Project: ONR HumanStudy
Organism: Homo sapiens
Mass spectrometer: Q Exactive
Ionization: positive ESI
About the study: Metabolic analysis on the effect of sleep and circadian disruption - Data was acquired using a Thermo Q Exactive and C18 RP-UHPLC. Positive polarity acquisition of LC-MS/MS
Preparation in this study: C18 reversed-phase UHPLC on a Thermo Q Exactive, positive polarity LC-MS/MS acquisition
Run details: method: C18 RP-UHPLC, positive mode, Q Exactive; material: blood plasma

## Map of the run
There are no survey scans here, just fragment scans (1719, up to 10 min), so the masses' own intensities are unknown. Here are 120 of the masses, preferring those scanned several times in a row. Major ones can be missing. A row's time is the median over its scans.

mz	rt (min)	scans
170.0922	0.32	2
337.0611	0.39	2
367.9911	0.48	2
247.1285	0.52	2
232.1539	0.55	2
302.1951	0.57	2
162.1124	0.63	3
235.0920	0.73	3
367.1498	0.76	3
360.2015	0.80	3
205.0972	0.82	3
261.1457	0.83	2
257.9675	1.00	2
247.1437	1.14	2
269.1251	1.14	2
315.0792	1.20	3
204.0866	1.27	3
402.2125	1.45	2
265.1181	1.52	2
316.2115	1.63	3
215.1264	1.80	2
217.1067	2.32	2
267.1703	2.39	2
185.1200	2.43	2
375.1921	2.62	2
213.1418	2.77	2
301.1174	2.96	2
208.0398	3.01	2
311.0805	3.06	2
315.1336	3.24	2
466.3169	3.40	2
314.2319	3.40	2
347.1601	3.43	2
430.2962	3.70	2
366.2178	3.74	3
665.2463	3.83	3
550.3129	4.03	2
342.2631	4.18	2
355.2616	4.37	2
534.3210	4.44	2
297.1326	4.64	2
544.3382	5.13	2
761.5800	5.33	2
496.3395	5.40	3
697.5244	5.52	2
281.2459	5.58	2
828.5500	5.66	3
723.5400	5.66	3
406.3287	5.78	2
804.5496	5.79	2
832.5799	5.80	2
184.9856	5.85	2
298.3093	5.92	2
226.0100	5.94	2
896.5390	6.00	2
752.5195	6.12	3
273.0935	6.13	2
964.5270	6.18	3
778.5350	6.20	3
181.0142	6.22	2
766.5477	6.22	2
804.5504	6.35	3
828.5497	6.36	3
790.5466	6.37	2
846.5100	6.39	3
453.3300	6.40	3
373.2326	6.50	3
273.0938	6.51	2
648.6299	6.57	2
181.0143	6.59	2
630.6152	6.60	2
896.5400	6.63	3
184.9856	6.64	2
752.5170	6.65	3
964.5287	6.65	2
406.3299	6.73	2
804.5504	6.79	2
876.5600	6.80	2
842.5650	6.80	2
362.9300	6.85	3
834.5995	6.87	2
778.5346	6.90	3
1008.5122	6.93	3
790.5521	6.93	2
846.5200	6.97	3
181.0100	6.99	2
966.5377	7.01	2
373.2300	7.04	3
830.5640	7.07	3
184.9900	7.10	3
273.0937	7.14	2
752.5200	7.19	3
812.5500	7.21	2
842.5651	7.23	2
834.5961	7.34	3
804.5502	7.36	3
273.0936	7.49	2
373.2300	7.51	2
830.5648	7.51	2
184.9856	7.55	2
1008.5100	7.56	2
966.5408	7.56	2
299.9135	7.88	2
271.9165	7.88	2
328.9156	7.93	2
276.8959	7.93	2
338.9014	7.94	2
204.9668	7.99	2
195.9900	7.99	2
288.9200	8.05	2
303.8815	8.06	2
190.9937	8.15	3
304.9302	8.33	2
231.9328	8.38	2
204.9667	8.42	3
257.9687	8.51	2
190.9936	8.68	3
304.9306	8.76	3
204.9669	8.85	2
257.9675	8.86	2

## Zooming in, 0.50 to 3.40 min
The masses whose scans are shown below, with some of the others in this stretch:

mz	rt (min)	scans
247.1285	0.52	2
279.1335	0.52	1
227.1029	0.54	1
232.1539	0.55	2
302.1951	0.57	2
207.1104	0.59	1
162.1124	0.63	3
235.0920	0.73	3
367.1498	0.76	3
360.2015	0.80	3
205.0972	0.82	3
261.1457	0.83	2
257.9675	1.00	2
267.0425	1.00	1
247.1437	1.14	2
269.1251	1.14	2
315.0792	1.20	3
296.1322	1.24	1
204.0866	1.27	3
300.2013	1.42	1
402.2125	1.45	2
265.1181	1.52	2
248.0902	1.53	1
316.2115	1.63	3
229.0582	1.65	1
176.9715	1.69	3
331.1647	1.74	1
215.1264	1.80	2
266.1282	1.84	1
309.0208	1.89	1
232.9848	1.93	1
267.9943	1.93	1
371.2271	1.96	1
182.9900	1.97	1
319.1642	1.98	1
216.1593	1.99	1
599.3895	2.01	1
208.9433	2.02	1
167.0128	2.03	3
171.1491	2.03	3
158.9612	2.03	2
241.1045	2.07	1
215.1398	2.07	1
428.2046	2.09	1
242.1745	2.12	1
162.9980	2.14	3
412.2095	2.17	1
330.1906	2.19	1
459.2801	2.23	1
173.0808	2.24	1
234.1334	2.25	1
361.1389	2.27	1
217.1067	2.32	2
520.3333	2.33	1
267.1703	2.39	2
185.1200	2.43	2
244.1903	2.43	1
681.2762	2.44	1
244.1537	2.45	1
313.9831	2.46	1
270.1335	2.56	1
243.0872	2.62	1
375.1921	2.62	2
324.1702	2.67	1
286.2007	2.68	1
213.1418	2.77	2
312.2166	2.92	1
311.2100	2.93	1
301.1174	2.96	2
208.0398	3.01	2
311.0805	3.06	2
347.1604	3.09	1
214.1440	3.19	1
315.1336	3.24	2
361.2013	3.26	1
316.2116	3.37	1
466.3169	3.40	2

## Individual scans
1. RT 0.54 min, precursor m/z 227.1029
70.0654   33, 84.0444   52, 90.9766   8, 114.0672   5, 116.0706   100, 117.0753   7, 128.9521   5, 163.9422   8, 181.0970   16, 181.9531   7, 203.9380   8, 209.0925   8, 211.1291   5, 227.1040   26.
[M+H]+ of PyroGlu-Pro (C10H14N2O4); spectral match. O=C1CCC(C(=O)N2CCCC2C(=O)O)N1 Regioisomers cannot be ruled out by MS2.
Peak formulas, by exact mass:
70.0654 = C4H8N+ pyrrolinium (proline/pyrrolidine immonium)
84.0444 = C4H6NO+ (piece *C1CCC(=O)N1)
116.0706 = C5H10NO2+
181.0970 = C9H13N2O2+ (loss of CH2O2)
209.0925 = C10H13N2O3+ (loss of H2O)
227.1040 = C10H15N2O4+ (precursor)

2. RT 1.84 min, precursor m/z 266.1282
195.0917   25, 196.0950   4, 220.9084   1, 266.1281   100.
Ion C16H16N3O+, likely [M+H]+ of C16H15N3O; structure open. Confidence 0.85.
Peak formulas, by exact mass:
195.0917 = C13H11N2+ (loss of C3H5NO)
266.1281 = C16H16N3O+ (precursor)

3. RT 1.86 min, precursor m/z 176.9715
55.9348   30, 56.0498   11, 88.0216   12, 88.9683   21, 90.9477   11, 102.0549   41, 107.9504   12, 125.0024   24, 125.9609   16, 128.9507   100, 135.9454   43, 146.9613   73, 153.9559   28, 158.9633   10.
Reads as inorganic or metal-containing ion. Confidence 0.80.

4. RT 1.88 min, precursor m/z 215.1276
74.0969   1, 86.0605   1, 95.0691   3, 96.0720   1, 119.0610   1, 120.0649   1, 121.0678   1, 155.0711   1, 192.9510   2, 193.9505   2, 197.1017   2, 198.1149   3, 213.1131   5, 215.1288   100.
Tentative composition C11H19O4+. Another ion of the same compound would help confirm this.

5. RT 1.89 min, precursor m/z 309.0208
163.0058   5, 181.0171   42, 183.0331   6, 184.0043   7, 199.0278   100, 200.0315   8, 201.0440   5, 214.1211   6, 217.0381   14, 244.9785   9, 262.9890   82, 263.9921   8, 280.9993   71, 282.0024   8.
Probably not a sample metabolite as such: calcium adduct ion, CaC11H13N2O4S+. Confidence 0.67.

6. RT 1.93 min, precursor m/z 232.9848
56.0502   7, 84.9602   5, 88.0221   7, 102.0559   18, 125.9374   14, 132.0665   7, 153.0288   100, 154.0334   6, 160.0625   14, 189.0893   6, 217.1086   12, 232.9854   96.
Losses from the precursor: SO3 to 153.0288. By mass alone: 153.0288 C6H5N2O3+.

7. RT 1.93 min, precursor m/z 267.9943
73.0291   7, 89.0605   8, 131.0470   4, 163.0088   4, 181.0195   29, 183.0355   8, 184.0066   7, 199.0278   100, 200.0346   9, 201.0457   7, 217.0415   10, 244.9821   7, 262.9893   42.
Reads as metal adduct ion. Confidence 0.72.

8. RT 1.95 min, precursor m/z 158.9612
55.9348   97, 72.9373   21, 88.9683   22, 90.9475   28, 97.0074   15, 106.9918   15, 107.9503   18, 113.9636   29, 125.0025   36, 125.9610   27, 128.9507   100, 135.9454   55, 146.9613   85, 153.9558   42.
Reads as inorganic or metal-containing ion. Confidence 0.80.

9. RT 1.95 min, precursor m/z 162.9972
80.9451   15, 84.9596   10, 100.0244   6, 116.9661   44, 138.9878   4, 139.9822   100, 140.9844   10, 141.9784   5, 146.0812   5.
Reads as inorganic or metal-containing ion. Confidence 0.80.

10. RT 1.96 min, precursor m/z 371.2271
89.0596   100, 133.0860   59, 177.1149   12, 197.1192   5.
Octaethylene glycol, OCCOCCOCCOCCOCCOCCOCCOCCO; C16H34O9, [M+H]+. No standard was run. Confidence 0.92. Class: Organooxygen compounds.
Structure candidates for C16H34O9 [M+H]+, most likely first:
Octaethylene glycol, OCCOCCOCCOCCOCCOCCOCCOCCO: 0.92
not listed: 0.08
Peak formulas, by exact mass:
89.0596 = C4H9O2+ (piece *CCOCCO)
133.0860 = C6H13O3+ (piece *CCOCCOCCO)

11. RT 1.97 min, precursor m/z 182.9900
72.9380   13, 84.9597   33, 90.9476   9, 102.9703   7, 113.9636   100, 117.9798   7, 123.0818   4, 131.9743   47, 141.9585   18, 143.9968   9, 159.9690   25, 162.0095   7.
Reads as inorganic or metal-containing ion. Confidence 0.80.

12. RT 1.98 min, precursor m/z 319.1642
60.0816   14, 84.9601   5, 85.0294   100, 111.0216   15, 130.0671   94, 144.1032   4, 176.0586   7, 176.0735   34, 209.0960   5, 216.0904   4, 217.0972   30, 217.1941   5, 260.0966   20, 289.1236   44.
By mass alone: 85.0294 C4H5O2+, 60.0816 C3H10N+. Possible markers: 85.0294 (the acylcarnitine marker).

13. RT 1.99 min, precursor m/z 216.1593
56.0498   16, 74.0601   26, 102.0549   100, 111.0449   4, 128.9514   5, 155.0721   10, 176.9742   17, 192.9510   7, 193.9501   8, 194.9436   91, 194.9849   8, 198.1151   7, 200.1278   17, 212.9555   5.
Ion C11H22NO3+, likely [M+H]+ of C11H21NO3; structure open. Confidence 0.82. Class: Carboxylic acids and derivatives.
Structure candidates for C11H21NO3 [M+H]+, most likely first:
CCC=CCCCNC(C(=O)O)C(C)O: 0.21
not listed: 0.79
Peak formulas, by exact mass:
56.0498 = C3H6N+
74.0601 = C3H8NO+
102.0549 = C4H8NO2+
111.0449 = C6H7O2+
200.1278 = C10H18NO3+ (loss of CH4)

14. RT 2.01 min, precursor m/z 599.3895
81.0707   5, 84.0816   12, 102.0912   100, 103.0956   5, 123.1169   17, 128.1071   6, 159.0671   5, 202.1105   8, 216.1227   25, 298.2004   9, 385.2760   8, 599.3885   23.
By mass alone: 123.1169 C9H15+, 84.0816 C5H10N+, 81.0707 C6H9+.

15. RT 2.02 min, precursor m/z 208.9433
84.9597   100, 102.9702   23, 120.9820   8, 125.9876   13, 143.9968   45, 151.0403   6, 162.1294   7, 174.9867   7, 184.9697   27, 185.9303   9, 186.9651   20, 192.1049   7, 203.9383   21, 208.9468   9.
Reads as inorganic or metal-containing ion. Confidence 0.80.

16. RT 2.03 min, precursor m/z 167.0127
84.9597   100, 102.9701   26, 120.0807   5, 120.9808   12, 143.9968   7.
Reads as inorganic or metal-containing ion. Confidence 0.80.

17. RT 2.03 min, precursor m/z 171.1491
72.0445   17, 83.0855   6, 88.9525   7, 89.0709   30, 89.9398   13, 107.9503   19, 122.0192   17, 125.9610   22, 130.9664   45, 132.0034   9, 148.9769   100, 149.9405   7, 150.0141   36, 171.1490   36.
Tentative composition C9H19N2O+. A better scan would help confirm this. Much of the strong signal is not assigned to this ion.

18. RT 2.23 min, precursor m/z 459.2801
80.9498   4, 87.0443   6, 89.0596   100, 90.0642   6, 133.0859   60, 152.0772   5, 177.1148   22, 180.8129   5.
decaethylene glycol, OCCOCCOCCOCCOCCOCCOCCOCCOCCOCCO; C20H42O11, [M+H]+. No standard was run. Confidence 0.91.
Structure candidates for C20H42O11 [M+H]+, most likely first:
decaethylene glycol, OCCOCCOCCOCCOCCOCCOCCOCCOCCOCCO: 0.91
not listed: 0.09
Peak formulas, by exact mass:
87.0443 = C4H7O2+
89.0596 = C4H9O2+ (piece *CCOCCO)
133.0859 = C6H13O3+ (piece *CCOCCOCCO)

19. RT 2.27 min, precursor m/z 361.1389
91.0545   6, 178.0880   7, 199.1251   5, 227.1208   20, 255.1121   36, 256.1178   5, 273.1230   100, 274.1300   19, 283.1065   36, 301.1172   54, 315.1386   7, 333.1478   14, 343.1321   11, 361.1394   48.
Ion C18H21N2O6+, likely [M+H]+ of C18H20N2O6; structure open. Confidence 0.95.
Structure candidates for C18H20N2O6 [M+H]+, most likely first:
CC1=C(CCC(=O)O)C(=Cc2[nH]c(C=O)c(C)c2CCC(=O)O)NC1=O (in silico): 0.09
Cc1c(-c2[nH]c(C=O)c(CCC(=O)O)c2C)[nH]c(C=O)c1CCC(=O)O (in silico): 0.03
Cc1c(C=O)[nH]c(-c2[nH]c(C=O)c(C)c2CCC(=O)O)c1CCC(=O)O (in silico): 0.03
not listed: 0.85
Peak formulas, by exact mass:
91.0545 = C7H7+
255.1121 = C15H15N2O2+
273.1230 = C15H17N2O3+ (loss of C3H4O3)
283.1065 = C16H15N2O3+ (loss of C2H6O3)
301.1172 = C16H17N2O4+ (loss of C2H4O2)
361.1394 = C18H21N2O6+ (precursor)

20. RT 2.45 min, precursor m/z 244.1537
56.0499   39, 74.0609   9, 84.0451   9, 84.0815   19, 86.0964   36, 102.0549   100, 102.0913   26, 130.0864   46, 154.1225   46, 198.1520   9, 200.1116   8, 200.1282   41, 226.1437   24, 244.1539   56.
Ion formula C12H22NO4+; adduct and structure open. Confidence 1.00.
Peak formulas, by exact mass:
56.0499 = C3H6N+
74.0609 = C3H8NO+
84.0451 = C4H6NO+
84.0815 = C5H10N+
86.0964 = C5H12N+
102.0549 = C4H8NO2+
102.0913 = C5H12NO+
130.0864 = C6H12NO2+
154.1225 = C9H16NO+ (loss of C3H6O3)
200.1282 = C10H18NO3+ (loss of C2H4O)
226.1437 = C12H20NO3+ (loss of H2O)
244.1539 = C12H22NO4+ (precursor)

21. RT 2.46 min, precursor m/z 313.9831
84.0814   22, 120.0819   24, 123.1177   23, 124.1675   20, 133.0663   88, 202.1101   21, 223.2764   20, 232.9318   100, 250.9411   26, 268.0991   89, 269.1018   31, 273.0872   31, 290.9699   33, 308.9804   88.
By mass alone: 84.0814 C5H10N+. Possible markers: 84.0814 (lysine or pipecolate immonium).

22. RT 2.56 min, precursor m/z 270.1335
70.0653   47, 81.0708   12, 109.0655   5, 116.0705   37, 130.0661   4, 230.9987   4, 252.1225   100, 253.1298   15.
Ion C13H20NO5+, likely [M+H]+ of C13H19NO5; structure open. Confidence 0.97. Class: Carboxylic acids and derivatives.
Structure candidates for C13H19NO5 [M+H]+, most likely first:
O=C(O)C1CCCCC1C(=O)N1CCCC1C(=O)O (in silico): 0.18
not listed: 0.82
Peak formulas, by exact mass:
70.0653 = C4H8N+
81.0708 = C6H9+
109.0655 = C7H9O+
116.0705 = C5H10NO2+
130.0661 = C9H8N+
252.1225 = C13H18NO4+ (loss of H2O)
253.1298 = C13H19NO4+•

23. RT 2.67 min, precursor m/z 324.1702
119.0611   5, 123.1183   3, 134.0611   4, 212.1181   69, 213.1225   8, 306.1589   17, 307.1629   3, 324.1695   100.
Tentative composition C19H22N3O2+. Confidence 0.73.
Peak formulas, by exact mass:
119.0611 = C7H7N2+
134.0611 = C8H8NO+
212.1181 = C13H14N3+
306.1589 = C19H20N3O+ (loss of H2O)
324.1695 = C19H22N3O2+ (precursor)

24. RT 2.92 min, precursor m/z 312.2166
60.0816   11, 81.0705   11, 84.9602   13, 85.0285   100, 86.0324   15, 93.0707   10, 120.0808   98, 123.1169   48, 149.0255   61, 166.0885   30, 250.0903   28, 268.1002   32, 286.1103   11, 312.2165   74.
Ion formula C17H30NO4+; adduct and structure open. Confidence 0.99.
Peak formulas, by exact mass:
60.0816 = C3H10N+
81.0705 = C6H9+
85.0285 = C4H5O2+
93.0707 = C7H9+
120.0808 = C8H10N+
123.1169 = C9H15+
312.2165 = C17H30NO4+ (precursor)

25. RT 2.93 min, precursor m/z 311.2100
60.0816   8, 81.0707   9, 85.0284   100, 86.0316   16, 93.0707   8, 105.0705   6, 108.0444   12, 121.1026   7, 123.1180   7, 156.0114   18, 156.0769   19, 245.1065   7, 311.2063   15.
By mass alone: 105.0705 C8H9+, 93.0707 C7H9+, 85.0284 C4H5O2+, 81.0707 C6H9+, 60.0816 C3H10N+. Possible markers: 85.0284 (the acylcarnitine marker).

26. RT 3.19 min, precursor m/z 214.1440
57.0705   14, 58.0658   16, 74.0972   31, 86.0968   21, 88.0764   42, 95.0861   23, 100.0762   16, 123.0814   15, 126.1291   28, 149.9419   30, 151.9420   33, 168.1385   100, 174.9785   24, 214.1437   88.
Ion C11H20NO3+, likely [M+H]+ of C11H19NO3; structure open. Confidence 0.95.
Peak formulas, by exact mass:
57.0705 = C4H9+
58.0658 = C3H8N+
74.0972 = C4H12N+
86.0968 = C5H12N+
88.0764 = C4H10NO+
95.0861 = C7H11+
100.0762 = C5H10NO+
123.0814 = C8H11O+ (loss of C3H9NO2)
168.1385 = C10H18NO+ (loss of CH2O2)
214.1437 = C11H20NO3+ (precursor)

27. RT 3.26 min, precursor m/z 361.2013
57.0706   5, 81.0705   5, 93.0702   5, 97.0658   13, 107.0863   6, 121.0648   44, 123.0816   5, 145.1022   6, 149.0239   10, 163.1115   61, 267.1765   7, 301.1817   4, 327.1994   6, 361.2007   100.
Tentative: Cortisone (C21H28O5, [M+H]+), CC12CCC(=O)C=C1CCC1C2C(=O)CC2(C)C1CCC2(O)C(=O)CO, or a close isomer.
Peak formulas, by exact mass:
93.0702 = C7H9+
97.0658 = C6H9O+
107.0863 = C8H11+
121.0648 = C8H9O+
145.1022 = C11H13+
163.1115 = C11H15O+
361.2007 = C21H29O5+ (precursor)

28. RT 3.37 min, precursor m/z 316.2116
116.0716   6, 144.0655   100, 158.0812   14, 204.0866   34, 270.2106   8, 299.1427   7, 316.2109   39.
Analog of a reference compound (CCCCCC(CC)NC(CCCC(=O)O)C(=O)O); mass difference +42.0106, +C2H2O. (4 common, 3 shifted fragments) That gives C16H29NO5 ([M+H]+). Treat the relationship as a lead only.
Peak formulas, by exact mass:
116.0716 = C5H10NO2+
144.0655 = C6H10NO3+
158.0812 = C7H12NO3+
204.0866 = C8H14NO5+
316.2109 = C16H30NO5+ (precursor)

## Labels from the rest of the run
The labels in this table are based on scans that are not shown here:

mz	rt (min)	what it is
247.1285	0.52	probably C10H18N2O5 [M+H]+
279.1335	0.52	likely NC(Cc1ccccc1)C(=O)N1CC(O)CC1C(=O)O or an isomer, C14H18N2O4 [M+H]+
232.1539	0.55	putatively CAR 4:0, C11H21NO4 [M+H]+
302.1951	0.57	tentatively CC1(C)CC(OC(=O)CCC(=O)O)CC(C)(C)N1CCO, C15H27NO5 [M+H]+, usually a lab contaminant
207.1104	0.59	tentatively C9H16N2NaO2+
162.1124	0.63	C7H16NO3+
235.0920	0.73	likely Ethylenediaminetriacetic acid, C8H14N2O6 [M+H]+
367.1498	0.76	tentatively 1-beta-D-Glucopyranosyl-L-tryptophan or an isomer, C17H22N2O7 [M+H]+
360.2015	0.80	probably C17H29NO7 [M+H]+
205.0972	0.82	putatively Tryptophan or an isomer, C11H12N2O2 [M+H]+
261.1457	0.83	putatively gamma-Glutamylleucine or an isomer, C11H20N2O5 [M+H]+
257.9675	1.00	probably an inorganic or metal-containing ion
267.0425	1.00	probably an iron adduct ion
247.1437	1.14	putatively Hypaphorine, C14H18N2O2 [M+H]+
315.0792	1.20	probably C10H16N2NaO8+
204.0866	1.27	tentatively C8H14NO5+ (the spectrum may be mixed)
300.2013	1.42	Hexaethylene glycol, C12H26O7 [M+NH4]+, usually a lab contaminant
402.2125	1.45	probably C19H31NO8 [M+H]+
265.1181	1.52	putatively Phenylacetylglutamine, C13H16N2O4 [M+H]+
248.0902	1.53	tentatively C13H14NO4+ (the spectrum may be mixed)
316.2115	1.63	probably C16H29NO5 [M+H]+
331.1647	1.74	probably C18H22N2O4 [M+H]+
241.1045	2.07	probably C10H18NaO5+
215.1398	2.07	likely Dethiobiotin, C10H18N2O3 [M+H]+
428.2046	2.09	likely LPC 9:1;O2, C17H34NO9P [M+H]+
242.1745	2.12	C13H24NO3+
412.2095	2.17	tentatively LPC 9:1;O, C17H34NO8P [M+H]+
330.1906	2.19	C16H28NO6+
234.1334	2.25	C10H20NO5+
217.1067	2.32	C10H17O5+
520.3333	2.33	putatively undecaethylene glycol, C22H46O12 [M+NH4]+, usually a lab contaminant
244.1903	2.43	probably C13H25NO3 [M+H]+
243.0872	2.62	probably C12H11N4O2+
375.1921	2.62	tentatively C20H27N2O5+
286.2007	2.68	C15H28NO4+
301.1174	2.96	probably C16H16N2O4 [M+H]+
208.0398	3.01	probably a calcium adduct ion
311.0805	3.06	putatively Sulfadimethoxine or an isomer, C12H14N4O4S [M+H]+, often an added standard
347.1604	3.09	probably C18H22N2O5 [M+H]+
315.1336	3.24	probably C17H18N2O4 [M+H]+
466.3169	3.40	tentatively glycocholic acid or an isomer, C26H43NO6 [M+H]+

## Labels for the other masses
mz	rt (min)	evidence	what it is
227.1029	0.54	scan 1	putatively PyroGlu-Pro, C10H14N2O4 [M+H]+
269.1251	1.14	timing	probably [M+Na]+ of the molecule that gives 247.1437 (putatively Hypaphorine)
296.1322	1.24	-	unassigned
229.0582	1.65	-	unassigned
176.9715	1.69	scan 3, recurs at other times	probably an inorganic or metal-containing ion (perhaps background, or a peak's tail)
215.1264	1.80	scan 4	tentatively C11H19O4+
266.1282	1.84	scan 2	probably C16H15N3O [M+H]+
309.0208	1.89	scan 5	probably a calcium adduct ion
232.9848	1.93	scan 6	unassigned
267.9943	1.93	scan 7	probably a metal adduct ion
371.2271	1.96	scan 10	Octaethylene glycol, C16H34O9 [M+H]+, usually a lab contaminant
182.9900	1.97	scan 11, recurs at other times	probably an inorganic or metal-containing ion (perhaps background, or a peak's tail)
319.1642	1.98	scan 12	unassigned
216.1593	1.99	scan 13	probably C11H21NO3 [M+H]+
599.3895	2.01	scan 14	unassigned
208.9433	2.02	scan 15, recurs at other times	probably an inorganic or metal-containing ion (perhaps background, or a peak's tail)
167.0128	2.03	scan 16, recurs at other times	probably an inorganic or metal-containing ion (perhaps background, or a peak's tail)
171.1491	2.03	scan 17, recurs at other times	tentatively C9H19N2O+ (the spectrum may be mixed) (perhaps background, or a peak's tail)
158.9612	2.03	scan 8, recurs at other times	probably an inorganic or metal-containing ion (perhaps background, or a peak's tail)
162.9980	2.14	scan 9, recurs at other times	probably an inorganic or metal-containing ion (perhaps background, or a peak's tail)
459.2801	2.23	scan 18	decaethylene glycol, C20H42O11 [M+H]+, usually a lab contaminant
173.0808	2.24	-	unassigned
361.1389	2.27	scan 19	probably C18H20N2O6 [M+H]+
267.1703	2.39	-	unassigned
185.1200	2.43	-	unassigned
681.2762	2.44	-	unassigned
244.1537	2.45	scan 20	C12H22NO4+
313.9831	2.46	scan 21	unassigned
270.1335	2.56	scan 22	probably C13H19NO5 [M+H]+
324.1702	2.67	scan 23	tentatively C19H22N3O2+
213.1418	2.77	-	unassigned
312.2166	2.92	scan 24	C17H30NO4+
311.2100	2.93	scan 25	unassigned
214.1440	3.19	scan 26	probably C11H19NO3 [M+H]+
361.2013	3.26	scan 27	tentatively Cortisone or an isomer, C21H28O5 [M+H]+
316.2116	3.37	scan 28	probably C16H29NO5 [M+H]+

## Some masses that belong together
- At 1.14 min, 2 masses probably come from one molecule, putatively Hypaphorine (C14H18N2O2): 247.1437 [M+H]+ and 269.1251 [M+Na]+.